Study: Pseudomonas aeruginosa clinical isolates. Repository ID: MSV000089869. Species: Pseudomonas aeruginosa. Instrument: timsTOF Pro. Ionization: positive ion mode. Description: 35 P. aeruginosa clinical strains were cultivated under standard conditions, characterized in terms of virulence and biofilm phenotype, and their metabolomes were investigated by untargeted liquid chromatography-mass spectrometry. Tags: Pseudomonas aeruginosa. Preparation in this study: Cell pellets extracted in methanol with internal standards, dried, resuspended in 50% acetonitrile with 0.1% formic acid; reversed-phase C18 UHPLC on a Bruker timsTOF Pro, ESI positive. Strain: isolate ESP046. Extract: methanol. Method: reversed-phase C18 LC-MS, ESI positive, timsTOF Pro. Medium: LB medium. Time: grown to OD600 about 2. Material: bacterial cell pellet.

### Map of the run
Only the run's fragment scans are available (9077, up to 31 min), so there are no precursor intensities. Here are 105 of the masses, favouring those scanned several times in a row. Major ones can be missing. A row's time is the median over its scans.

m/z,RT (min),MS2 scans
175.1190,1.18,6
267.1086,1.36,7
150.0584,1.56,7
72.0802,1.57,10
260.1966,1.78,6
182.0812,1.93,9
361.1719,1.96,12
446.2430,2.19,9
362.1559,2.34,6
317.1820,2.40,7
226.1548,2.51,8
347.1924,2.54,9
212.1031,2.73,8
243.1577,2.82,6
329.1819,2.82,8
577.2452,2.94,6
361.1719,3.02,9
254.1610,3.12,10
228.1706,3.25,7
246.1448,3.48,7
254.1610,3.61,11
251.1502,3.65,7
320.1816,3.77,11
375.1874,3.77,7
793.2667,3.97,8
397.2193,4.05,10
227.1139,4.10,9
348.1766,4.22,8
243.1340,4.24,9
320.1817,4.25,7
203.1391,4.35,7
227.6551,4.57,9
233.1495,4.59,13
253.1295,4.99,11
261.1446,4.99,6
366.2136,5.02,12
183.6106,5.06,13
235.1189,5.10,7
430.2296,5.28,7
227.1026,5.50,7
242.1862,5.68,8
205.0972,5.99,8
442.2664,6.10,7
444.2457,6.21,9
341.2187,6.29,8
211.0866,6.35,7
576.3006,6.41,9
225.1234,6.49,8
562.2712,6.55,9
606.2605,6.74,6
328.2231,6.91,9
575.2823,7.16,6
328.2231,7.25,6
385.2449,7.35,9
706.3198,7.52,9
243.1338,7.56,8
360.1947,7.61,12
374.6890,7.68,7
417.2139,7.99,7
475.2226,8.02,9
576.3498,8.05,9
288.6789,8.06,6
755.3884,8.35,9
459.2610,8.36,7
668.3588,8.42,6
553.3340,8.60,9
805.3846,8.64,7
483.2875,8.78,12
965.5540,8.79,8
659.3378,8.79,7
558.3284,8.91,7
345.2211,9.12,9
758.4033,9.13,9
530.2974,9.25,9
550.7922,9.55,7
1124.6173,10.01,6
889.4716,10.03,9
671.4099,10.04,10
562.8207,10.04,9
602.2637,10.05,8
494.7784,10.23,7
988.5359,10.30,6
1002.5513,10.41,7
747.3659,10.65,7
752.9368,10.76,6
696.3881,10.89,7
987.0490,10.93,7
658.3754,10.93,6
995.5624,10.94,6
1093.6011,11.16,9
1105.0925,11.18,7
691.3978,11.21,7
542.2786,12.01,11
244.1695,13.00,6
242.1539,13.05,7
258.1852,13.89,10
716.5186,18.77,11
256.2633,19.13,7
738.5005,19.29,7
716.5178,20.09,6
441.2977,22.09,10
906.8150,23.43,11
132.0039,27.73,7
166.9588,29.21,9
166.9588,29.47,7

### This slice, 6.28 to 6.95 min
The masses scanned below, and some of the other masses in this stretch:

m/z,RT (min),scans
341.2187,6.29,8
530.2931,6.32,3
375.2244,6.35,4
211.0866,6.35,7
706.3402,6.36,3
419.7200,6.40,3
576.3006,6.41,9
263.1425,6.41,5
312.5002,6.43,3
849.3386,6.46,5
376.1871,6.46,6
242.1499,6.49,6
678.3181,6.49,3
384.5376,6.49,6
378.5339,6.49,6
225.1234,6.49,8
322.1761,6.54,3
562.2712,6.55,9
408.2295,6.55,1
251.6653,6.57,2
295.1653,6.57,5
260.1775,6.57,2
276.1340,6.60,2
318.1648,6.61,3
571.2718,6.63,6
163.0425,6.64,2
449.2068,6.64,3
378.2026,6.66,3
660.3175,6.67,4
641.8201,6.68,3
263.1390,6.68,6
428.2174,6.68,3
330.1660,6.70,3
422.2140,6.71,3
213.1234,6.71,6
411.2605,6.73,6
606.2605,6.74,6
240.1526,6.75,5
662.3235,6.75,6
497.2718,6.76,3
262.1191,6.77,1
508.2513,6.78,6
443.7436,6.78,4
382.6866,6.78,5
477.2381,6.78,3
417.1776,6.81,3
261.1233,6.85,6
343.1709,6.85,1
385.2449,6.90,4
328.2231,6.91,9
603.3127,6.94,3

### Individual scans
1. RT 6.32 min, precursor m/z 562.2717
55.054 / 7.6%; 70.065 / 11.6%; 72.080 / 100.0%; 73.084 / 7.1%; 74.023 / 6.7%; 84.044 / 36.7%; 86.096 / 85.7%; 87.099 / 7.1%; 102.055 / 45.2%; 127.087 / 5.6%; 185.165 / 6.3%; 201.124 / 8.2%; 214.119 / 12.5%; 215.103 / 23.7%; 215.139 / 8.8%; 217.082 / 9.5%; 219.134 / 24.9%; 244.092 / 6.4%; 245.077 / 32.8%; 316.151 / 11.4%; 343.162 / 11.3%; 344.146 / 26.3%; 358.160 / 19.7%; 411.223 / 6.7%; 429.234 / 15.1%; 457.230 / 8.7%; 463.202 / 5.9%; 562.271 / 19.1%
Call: Likely formula C23H39N5O11 ([M+H]+, ion C23H40N5O11+).
Peak formulas, by exact mass:
- m/z 55.054 C4H7+
- m/z 70.065 C4H8N+
- m/z 72.080 C4H10N+
- m/z 74.023 C2H4NO2+
- m/z 84.044 C4H6NO+
- m/z 86.096 C5H12N+
- m/z 102.055 C4H8NO2+
- m/z 127.087 C6H11N2O+
- m/z 185.165 C10H21N2O+
- m/z 201.124 C9H17N2O3+
- m/z 214.119 C9H16N3O3+
- m/z 215.103 C9H15N2O4+
- m/z 215.139 C10H19N2O3+
- m/z 217.082 C8H13N2O5+
- m/z 219.134 C9H19N2O4+
- m/z 244.092 C9H14N3O5+
- m/z 245.077 C9H13N2O6+
- m/z 316.151 C13H22N3O6+
- m/z 343.162 C14H23N4O6+
- m/z 344.146 C14H22N3O7+
- m/z 358.160 C15H24N3O7+
- m/z 457.230 C20H33N4O8+
- m/z 562.271 C23H40N5O11+ (precursor)
Structure candidates for C23H39N5O11 [M+H]+, most likely first:
- CC(C)CC(NC(=O)C(CCC(=O)O)NC(=O)C(CC(=O)O)NC(=O)C(N)C(C)C)C(=O)NC(CO)C(=O)O (in silico): 0.08
- CCC(C)C(NC(=O)C(CCC(=O)O)NC(=O)C(CC(=O)O)NC(=O)C(N)C(C)C)C(=O)NC(CO)C(=O)O (in silico): 0.04
- other: 0.88

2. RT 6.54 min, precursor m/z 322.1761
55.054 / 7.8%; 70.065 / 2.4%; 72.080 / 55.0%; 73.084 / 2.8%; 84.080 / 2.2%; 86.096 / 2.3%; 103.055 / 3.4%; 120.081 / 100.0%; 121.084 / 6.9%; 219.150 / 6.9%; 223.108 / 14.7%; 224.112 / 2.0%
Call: Likely Val-Phe-Gly, CC(C)C(N)C(=O)NC(Cc1ccccc1)C(=O)NCC(=O)O or a close isomer (C16H23N3O4, [M+H]+). Class: Polypeptides.
Peak formulas, by exact mass:
- m/z 55.054 C4H7+
- m/z 72.080 C4H10N+
- m/z 120.081 C8H10N+
- m/z 219.150 C13H19N2O+
- m/z 223.108 C11H15N2O3+ loss of C5H9NO

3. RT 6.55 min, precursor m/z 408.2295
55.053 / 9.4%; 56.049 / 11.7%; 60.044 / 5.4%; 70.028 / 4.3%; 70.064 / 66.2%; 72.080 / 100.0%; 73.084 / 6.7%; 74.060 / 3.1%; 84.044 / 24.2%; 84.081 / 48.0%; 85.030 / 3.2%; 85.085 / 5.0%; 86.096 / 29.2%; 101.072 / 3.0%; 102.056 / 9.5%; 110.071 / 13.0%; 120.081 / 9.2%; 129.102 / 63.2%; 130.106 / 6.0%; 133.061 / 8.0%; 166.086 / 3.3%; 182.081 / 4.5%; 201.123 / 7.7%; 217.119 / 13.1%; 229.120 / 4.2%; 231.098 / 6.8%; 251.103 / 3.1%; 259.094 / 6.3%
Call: By mass alone: 129.102 C6H13N2O+, 120.081 C8H10N+, 110.071 C5H8N3+, 102.056 C4H8NO2+, 86.096 C5H12N+, 84.081 C5H10N+, 84.044 C4H6NO+, 72.080 C4H10N+, 60.044 C2H6NO+, 56.049 C3H6N+. Possible markers: 86.096 (leucine or isoleucine immonium), 84.081 (lysine or pipecolate immonium), 84.044 (glutamate or glutamine fragment). No confident formula. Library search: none.

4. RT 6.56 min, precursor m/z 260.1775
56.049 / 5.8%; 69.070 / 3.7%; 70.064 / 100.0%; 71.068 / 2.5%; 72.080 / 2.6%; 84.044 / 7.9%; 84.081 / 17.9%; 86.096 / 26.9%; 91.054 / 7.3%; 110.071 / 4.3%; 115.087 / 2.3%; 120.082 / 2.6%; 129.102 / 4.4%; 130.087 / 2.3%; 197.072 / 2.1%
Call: By mass alone: 86.096 C5H12N+, 84.081 C5H10N+, 84.044 C4H6NO+, 70.064 C4H8N+. Possible markers: 86.096 (leucine or isoleucine immonium), 84.081 (lysine or pipecolate immonium), 70.064 (proline immonium). No confident formula. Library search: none.

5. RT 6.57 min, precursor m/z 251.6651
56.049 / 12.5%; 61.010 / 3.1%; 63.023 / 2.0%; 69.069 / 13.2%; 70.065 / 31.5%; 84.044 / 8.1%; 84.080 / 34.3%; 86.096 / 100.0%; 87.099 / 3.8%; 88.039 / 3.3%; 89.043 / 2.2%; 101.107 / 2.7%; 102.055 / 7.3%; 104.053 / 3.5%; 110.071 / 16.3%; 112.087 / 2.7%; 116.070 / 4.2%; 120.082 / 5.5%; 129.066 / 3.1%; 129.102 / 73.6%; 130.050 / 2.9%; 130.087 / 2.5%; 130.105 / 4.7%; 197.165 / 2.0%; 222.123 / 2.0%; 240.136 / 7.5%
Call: No confident formula. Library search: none.

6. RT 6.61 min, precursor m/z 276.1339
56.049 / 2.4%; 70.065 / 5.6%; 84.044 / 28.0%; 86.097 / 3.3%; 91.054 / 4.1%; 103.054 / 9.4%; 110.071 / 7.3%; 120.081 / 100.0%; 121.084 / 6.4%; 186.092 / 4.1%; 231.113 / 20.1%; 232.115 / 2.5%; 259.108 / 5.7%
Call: [M+H]+ of C14H17N3O3; a weak lead is Cyclo(S-Phe-S-Gln), NC(=O)CCC1NC(=O)C(Cc2ccccc2)NC1=O or something close to it. Class: Carboxylic acids and derivatives.
Peak formulas, by exact mass:
- m/z 70.065 C4H8N+
- m/z 84.044 C4H6NO+
- m/z 91.054 C7H7+
- m/z 103.054 C8H7+
- m/z 110.071 C5H8N3+
- m/z 120.081 C8H10N+
- m/z 186.092 C12H12NO+ loss of C2H6N2O2
- m/z 231.113 C13H15N2O2+ loss of CH3NO
- m/z 259.108 C14H15N2O3+ loss of NH3

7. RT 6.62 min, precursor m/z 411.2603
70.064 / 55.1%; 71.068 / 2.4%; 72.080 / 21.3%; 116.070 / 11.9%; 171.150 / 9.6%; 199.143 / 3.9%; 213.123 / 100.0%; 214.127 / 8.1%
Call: Likely CC(C)C(N)C(=O)NC(C(=O)N1CCCC1C(=O)N1CCCC1C(=O)O)C(C)C or a close isomer (C20H34N4O5, [M+H]+). Class: Polypeptides.
Peak formulas, by exact mass:
- m/z 70.064 C4H8N+
- m/z 72.080 C4H10N+
- m/z 116.070 C5H10NO2+
- m/z 171.150 C9H19N2O+
- m/z 213.123 C10H17N2O3+

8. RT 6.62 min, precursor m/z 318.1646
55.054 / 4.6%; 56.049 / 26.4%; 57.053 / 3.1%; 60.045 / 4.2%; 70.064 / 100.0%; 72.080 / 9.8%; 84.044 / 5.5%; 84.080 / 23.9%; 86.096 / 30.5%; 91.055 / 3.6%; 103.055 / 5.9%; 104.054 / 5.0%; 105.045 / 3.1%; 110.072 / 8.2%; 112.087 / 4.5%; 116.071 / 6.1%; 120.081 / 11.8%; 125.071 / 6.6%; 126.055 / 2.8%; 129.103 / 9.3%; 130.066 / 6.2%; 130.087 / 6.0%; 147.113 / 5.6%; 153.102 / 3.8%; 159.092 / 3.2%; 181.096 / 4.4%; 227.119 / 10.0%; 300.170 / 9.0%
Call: By mass alone: 147.113 C6H15N2O2+, 129.103 C6H13N2O+, 125.071 C6H9N2O+, 120.081 C8H10N+, 116.071 C5H10NO2+, 110.072 C5H8N3+, 103.055 C8H7+, 86.096 C5H12N+, 84.044 C4H6NO+, 70.064 C4H8N+, 56.049 C3H6N+. Possible markers: 86.096 (leucine or isoleucine immonium), 70.064 (proline immonium). No confident formula. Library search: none.

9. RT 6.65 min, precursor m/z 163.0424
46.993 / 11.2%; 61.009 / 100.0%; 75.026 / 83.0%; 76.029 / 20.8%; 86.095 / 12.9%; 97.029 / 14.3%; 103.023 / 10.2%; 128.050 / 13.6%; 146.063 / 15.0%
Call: No confident formula. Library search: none.

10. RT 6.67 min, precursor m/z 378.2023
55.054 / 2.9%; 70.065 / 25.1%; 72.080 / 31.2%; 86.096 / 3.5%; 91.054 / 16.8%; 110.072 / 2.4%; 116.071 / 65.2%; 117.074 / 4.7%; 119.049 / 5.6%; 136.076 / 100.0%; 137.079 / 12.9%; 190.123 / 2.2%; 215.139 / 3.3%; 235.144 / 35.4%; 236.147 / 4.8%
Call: [M+H]+ of C19H27N3O5; a weak lead is Tyr-Val-Pro, CC(C)C(NC(=O)C(N)Cc1ccc(O)cc1)C(=O)N1CCCC1C(=O)O or something close to it. Class: Carboxylic acids and derivatives.
Peak formulas, by exact mass:
- m/z 70.065 C4H8N+
- m/z 72.080 C4H10N+
- m/z 91.054 C7H7+
- m/z 116.071 C5H10NO2+
- m/z 119.049 C8H7O+
- m/z 136.076 C8H10NO+
- m/z 235.144 C13H19N2O2+

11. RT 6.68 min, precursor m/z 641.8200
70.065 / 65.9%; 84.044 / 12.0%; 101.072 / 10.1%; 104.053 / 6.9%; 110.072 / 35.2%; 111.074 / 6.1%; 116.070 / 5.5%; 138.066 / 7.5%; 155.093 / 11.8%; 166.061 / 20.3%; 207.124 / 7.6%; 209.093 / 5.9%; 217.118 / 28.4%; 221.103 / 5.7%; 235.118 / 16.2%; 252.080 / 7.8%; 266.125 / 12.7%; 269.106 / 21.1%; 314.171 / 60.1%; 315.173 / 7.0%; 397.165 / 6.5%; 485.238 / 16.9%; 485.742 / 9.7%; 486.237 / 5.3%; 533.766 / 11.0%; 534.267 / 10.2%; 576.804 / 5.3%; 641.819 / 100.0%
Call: By mass alone: 155.093 C6H11N4O+, 138.066 C6H8N3O+, 116.070 C5H10NO2+, 110.072 C5H8N3+, 101.072 C4H9N2O+, 70.065 C4H8N+. Possible markers: 110.072 (histidine immonium), 70.065 (proline immonium). No confident formula. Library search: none.

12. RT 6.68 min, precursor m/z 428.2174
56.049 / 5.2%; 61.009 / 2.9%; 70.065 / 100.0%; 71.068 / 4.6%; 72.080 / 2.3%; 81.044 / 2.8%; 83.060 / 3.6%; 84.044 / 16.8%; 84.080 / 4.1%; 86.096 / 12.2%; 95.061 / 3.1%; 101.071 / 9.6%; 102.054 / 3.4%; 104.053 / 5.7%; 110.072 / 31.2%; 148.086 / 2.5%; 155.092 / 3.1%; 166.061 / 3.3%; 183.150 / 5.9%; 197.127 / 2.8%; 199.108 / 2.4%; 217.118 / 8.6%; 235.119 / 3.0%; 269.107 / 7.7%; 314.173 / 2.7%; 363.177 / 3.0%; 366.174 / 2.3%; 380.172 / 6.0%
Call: By mass alone: 101.071 C4H9N2O+, 86.096 C5H12N+, 84.044 C4H6NO+, 70.065 C4H8N+, 56.049 C3H6N+. Possible markers: 84.044 (glutamate or glutamine fragment), 70.065 (proline immonium). No confident formula. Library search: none.

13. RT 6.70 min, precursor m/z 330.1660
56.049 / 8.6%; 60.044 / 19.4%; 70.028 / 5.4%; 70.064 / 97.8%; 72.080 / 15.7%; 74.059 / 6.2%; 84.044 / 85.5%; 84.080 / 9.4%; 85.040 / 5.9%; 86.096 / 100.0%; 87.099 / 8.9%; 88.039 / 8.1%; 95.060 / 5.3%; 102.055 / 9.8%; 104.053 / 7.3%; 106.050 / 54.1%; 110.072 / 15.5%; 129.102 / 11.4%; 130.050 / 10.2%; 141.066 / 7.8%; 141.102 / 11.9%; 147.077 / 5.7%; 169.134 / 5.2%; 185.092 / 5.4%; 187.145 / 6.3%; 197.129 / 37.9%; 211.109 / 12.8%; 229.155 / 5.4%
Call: Ion formula C14H24N3O6+; adduct and structure open. This scan alone may not settle the call.
Peak formulas, by exact mass:
- m/z 56.049 C3H6N+
- m/z 60.044 C2H6NO+
- m/z 70.064 C4H8N+
- m/z 72.080 C4H10N+
- m/z 84.044 C4H6NO+
- m/z 85.040 C3H5N2O+
- m/z 86.096 C5H12N+
- m/z 88.039 C3H6NO2+
- m/z 95.060 C5H7N2+
- m/z 102.055 C4H8NO2+
- m/z 106.050 C3H8NO3+
- m/z 110.072 C5H8N3+
- m/z 129.102 C6H13N2O+
- m/z 130.050 C5H8NO3+
- m/z 141.066 C6H9N2O2+
- m/z 141.102 C7H13N2O+
- m/z 147.077 C5H11N2O3+
- m/z 169.134 C9H17N2O+
- m/z 185.092 C8H13N2O3+
- m/z 187.145 C9H19N2O2+
- m/z 197.129 C10H17N2O2+
- m/z 211.109 C10H15N2O3+
- m/z 229.155 C11H21N2O3+

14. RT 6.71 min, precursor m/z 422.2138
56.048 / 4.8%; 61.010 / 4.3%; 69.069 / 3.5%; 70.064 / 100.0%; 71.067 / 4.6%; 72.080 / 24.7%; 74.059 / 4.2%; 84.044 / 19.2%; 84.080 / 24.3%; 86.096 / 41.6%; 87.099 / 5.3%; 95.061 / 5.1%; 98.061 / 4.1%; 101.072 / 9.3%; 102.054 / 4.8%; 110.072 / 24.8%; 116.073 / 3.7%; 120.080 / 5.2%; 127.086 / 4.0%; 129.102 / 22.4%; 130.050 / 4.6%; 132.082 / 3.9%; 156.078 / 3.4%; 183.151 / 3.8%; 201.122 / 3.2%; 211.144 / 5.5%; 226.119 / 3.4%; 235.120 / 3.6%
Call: By mass alone: 129.102 C6H13N2O+, 101.072 C4H9N2O+, 95.061 C5H7N2+, 86.096 C5H12N+, 84.080 C5H10N+, 84.044 C4H6NO+, 72.080 C4H10N+. Possible markers: 86.096 (leucine or isoleucine immonium), 84.080 (lysine or pipecolate immonium), 84.044 (glutamate or glutamine fragment). No confident formula. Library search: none.

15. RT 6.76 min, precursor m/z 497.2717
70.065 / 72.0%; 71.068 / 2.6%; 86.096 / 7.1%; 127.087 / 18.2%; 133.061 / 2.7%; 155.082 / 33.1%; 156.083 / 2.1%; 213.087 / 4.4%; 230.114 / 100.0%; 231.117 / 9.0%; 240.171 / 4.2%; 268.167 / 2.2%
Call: [M+H]+ of C22H36N6O7; a weak lead is CCC(C)C(NC(=O)C1CCCN1C(=O)CN)C(=O)N1CCCC1C(=O)NC(CC(N)=O)C(=O)O or something close to it. Class: Polypeptides.
Peak formulas, by exact mass:
- m/z 70.065 C4H8N+
- m/z 86.096 C5H12N+
- m/z 127.087 C6H11N2O+
- m/z 155.082 C7H11N2O2+
- m/z 213.087 C9H13N2O4+
- m/z 230.114 C9H16N3O4+
- m/z 240.171 C12H22N3O2+
Structure candidates for C22H36N6O7 [M+H]+, most likely first:
- CCC(C)C(NC(=O)C1CCCN1C(=O)CN)C(=O)N1CCCC1C(=O)NC(CC(N)=O)C(=O)O: 0.20
- CC(C)CC(NC(=O)C1CCCN1C(=O)CN)C(=O)N1CCCC1C(=O)NC(CC(N)=O)C(=O)O (in silico): 0.06
- other: 0.74

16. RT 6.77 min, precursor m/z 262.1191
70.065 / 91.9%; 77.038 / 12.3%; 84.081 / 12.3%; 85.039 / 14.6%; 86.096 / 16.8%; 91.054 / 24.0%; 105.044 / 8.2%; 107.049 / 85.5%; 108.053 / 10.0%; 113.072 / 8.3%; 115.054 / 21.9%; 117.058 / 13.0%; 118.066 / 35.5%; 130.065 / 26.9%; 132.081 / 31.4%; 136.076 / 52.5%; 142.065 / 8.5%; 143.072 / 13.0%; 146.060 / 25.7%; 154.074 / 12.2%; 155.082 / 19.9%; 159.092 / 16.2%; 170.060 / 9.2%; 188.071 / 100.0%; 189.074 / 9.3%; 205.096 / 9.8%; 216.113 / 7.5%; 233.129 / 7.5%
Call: Likely formula C13H15N3O3 ([M+H]+, ion C13H16N3O3+).
Peak formulas, by exact mass:
- m/z 70.065 C4H8N+
- m/z 77.038 C6H5+
- m/z 84.081 C5H10N+
- m/z 85.039 C3H5N2O+
- m/z 86.096 C5H12N+
- m/z 91.054 C7H7+
- m/z 105.044 C6H5N2+
- m/z 107.049 C7H7O+
- m/z 115.054 C9H7+
- m/z 117.058 C8H7N+•
- m/z 118.066 C8H8N+
- m/z 130.065 C9H8N+
- m/z 132.081 C9H10N+
- m/z 136.076 C8H10NO+
- m/z 142.065 C10H8N+
- m/z 143.072 C10H9N+•
- m/z 146.060 C9H8NO+
- m/z 154.074 C7H10N2O2+•
- m/z 155.082 C7H11N2O2+
- m/z 159.092 C10H11N2+
- m/z 170.060 C11H8NO+ loss of C2H8N2O2
- m/z 188.071 C11H10NO2+ loss of C2H6N2O
- m/z 216.113 C12H14N3O+ loss of CH2O2
Structure candidates for C13H15N3O3 [M+H]+, most likely first:
- Glycyl-tryptophan, NCC(=O)NC(Cc1c[nH]c2ccccc12)C(=O)O: 0.50
- other: 0.50

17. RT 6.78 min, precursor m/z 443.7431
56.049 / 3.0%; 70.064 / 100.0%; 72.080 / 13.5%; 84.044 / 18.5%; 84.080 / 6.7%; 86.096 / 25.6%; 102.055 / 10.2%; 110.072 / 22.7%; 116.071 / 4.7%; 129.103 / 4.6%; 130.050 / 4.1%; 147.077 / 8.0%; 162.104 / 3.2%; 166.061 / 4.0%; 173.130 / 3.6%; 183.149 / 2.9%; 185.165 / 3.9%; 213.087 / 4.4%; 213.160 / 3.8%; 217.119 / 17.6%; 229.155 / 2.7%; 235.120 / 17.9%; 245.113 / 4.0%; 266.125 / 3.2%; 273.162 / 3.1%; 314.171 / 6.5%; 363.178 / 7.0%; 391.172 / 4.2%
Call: By mass alone: 147.077 C5H11N2O3+, 102.055 C4H8NO2+, 86.096 C5H12N+, 84.080 C5H10N+, 84.044 C4H6NO+, 70.064 C4H8N+. Possible markers: 86.096 (leucine or isoleucine immonium), 84.044 (glutamate or glutamine fragment), 70.064 (proline immonium). No confident formula. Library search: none.

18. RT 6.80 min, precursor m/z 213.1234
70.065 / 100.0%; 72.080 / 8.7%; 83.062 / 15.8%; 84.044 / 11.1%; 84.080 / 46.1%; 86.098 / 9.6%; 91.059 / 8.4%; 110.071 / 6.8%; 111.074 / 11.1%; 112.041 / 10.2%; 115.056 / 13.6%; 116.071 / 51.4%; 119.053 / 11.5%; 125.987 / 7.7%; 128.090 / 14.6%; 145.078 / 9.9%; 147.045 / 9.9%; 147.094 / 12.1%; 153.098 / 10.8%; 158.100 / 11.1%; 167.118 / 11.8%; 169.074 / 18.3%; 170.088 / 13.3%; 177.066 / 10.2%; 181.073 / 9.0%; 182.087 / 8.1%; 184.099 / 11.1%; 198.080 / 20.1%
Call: Likely formula C10H16N2O3 ([M+H]+, ion C10H17N2O3+).

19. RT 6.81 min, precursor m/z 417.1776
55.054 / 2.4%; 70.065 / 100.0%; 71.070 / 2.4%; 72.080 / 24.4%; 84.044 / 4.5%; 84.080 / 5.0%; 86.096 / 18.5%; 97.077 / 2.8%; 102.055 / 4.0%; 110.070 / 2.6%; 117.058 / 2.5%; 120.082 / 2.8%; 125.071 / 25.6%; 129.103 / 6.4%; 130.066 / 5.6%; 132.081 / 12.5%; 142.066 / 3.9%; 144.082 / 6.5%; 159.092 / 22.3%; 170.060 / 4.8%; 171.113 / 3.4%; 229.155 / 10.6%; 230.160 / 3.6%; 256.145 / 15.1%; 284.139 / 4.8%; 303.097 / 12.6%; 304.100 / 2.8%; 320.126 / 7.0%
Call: Likely O=C(O)CC(NC(=O)C(Cc1c[nH]c2ccccc12)NC(=O)C1CCCN1)C(=O)O or a close isomer (C20H24N4O6, [M+H]+). Class: Peptidomimetics.
Peak formulas, by exact mass:
- m/z 70.065 C4H8N+
- m/z 72.080 C4H10N+
- m/z 84.044 C4H6NO+
- m/z 84.080 C5H10N+
- m/z 86.096 C5H12N+
- m/z 102.055 C4H8NO2+
- m/z 125.071 C6H9N2O+
- m/z 129.103 C6H13N2O+
- m/z 130.066 C9H8N+
- m/z 132.081 C9H10N+
- m/z 144.082 C10H10N+
- m/z 159.092 C10H11N2+
- m/z 170.060 C11H8NO+
- m/z 256.145 C15H18N3O+
- m/z 284.139 C16H18N3O2+
- m/z 303.097 C15H15N2O5+

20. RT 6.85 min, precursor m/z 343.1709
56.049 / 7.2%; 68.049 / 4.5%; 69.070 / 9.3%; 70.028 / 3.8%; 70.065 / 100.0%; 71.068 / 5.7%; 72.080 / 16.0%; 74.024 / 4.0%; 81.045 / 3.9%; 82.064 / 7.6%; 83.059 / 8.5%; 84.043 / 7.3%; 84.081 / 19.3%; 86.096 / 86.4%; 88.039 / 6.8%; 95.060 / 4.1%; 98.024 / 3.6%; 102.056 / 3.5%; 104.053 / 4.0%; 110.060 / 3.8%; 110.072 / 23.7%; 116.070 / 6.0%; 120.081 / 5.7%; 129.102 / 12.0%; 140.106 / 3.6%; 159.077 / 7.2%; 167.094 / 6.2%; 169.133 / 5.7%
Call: By mass alone: 159.077 C6H11N2O3+, 129.102 C6H13N2O+, 120.081 C8H10N+, 116.070 C5H10NO2+, 88.039 C3H6NO2+, 86.096 C5H12N+, 84.081 C5H10N+, 72.080 C4H10N+, 70.065 C4H8N+, 69.070 C5H9+. Possible markers: 86.096 (leucine or isoleucine immonium), 84.081 (lysine or pipecolate immonium), 70.065 (proline immonium). Candidate ion formulas, none certain: C12H27N2O9+ 0.11. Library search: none.

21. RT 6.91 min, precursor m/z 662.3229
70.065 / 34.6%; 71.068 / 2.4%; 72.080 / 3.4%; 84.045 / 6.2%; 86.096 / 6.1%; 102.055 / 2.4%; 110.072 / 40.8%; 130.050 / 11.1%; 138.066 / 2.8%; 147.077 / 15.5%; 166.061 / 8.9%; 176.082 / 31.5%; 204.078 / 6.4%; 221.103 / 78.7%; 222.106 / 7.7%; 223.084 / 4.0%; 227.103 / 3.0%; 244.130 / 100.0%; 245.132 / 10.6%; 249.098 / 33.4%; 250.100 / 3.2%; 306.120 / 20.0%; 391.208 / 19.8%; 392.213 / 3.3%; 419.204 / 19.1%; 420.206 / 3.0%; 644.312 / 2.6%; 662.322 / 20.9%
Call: Ion formula probably C29H44N9O9+.
Peak formulas, by exact mass:
- m/z 70.065 C4H8N+
- m/z 84.045 C4H6NO+
- m/z 86.096 C5H12N+
- m/z 110.072 C5H8N3+
- m/z 130.050 C5H8NO3+
- m/z 147.077 C5H11N2O3+
- m/z 166.061 C7H8N3O2+
- m/z 176.082 C9H10N3O+
- m/z 204.078 C10H10N3O2+
- m/z 221.103 C10H13N4O2+
- m/z 662.322 C29H44N9O9+ (precursor)

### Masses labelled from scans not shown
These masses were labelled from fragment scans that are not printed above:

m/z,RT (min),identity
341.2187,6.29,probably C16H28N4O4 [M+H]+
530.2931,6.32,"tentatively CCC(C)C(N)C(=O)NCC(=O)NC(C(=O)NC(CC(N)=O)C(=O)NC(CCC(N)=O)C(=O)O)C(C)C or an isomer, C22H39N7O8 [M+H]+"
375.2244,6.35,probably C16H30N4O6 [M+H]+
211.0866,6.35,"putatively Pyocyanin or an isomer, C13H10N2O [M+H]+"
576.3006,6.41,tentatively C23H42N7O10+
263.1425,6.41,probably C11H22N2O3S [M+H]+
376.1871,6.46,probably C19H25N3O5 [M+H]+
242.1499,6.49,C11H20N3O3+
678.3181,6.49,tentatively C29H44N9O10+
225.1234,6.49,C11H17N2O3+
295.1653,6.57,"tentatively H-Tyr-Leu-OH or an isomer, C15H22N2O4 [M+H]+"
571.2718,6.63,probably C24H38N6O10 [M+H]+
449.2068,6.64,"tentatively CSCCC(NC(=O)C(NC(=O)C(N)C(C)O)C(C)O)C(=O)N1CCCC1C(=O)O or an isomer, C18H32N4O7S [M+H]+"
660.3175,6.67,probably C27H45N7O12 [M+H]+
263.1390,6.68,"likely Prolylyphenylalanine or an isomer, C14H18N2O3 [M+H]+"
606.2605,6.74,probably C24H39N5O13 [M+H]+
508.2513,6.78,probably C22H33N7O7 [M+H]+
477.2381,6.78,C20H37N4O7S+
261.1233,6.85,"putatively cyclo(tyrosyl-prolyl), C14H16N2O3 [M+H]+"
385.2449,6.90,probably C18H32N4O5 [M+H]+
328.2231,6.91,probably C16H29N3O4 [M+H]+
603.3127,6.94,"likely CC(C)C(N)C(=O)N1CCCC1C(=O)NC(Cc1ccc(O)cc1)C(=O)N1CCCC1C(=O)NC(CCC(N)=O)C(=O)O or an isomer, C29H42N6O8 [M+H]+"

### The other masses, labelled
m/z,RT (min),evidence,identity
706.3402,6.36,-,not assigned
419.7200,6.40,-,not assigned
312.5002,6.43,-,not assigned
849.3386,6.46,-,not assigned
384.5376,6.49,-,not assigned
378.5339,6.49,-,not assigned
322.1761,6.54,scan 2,"likely Val-Phe-Gly or an isomer, C16H23N3O4 [M+H]+"
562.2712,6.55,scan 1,probably C23H39N5O11 [M+H]+
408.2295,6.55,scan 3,not assigned
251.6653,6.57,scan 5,not assigned
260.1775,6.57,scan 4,not assigned
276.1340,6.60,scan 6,"tentatively Cyclo(S-Phe-S-Gln) or an isomer, C14H17N3O3 [M+H]+"
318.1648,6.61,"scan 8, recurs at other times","not assigned (perhaps background, or a peak's tail)"
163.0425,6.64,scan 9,not assigned
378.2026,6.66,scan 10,"tentatively Tyr-Val-Pro or an isomer, C19H27N3O5 [M+H]+"
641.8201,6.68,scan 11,not assigned
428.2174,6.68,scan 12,not assigned
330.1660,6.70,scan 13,probably C14H24N3O6+
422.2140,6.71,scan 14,not assigned
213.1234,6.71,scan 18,probably C10H16N2O3 [M+H]+
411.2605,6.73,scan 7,"likely CC(C)C(N)C(=O)NC(C(=O)N1CCCC1C(=O)N1CCCC1C(=O)O)C(C)C or an isomer, C20H34N4O5 [M+H]+"
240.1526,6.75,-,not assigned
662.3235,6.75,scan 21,tentatively C29H44N9O9+
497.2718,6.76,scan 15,"tentatively CCC(C)C(NC(=O)C1CCCN1C(=O)CN)C(=O)N1CCCC1C(=O)NC(CC(N)=O)C(=O)O or an isomer, C22H36N6O7 [M+H]+"
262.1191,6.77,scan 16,probably C13H15N3O3 [M+H]+
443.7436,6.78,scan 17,not assigned
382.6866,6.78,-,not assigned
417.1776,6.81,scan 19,"likely O=C(O)CC(NC(=O)C(Cc1c[nH]c2ccccc12)NC(=O)C1CCCN1)C(=O)O or an isomer, C20H24N4O6 [M+H]+"
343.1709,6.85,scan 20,not assigned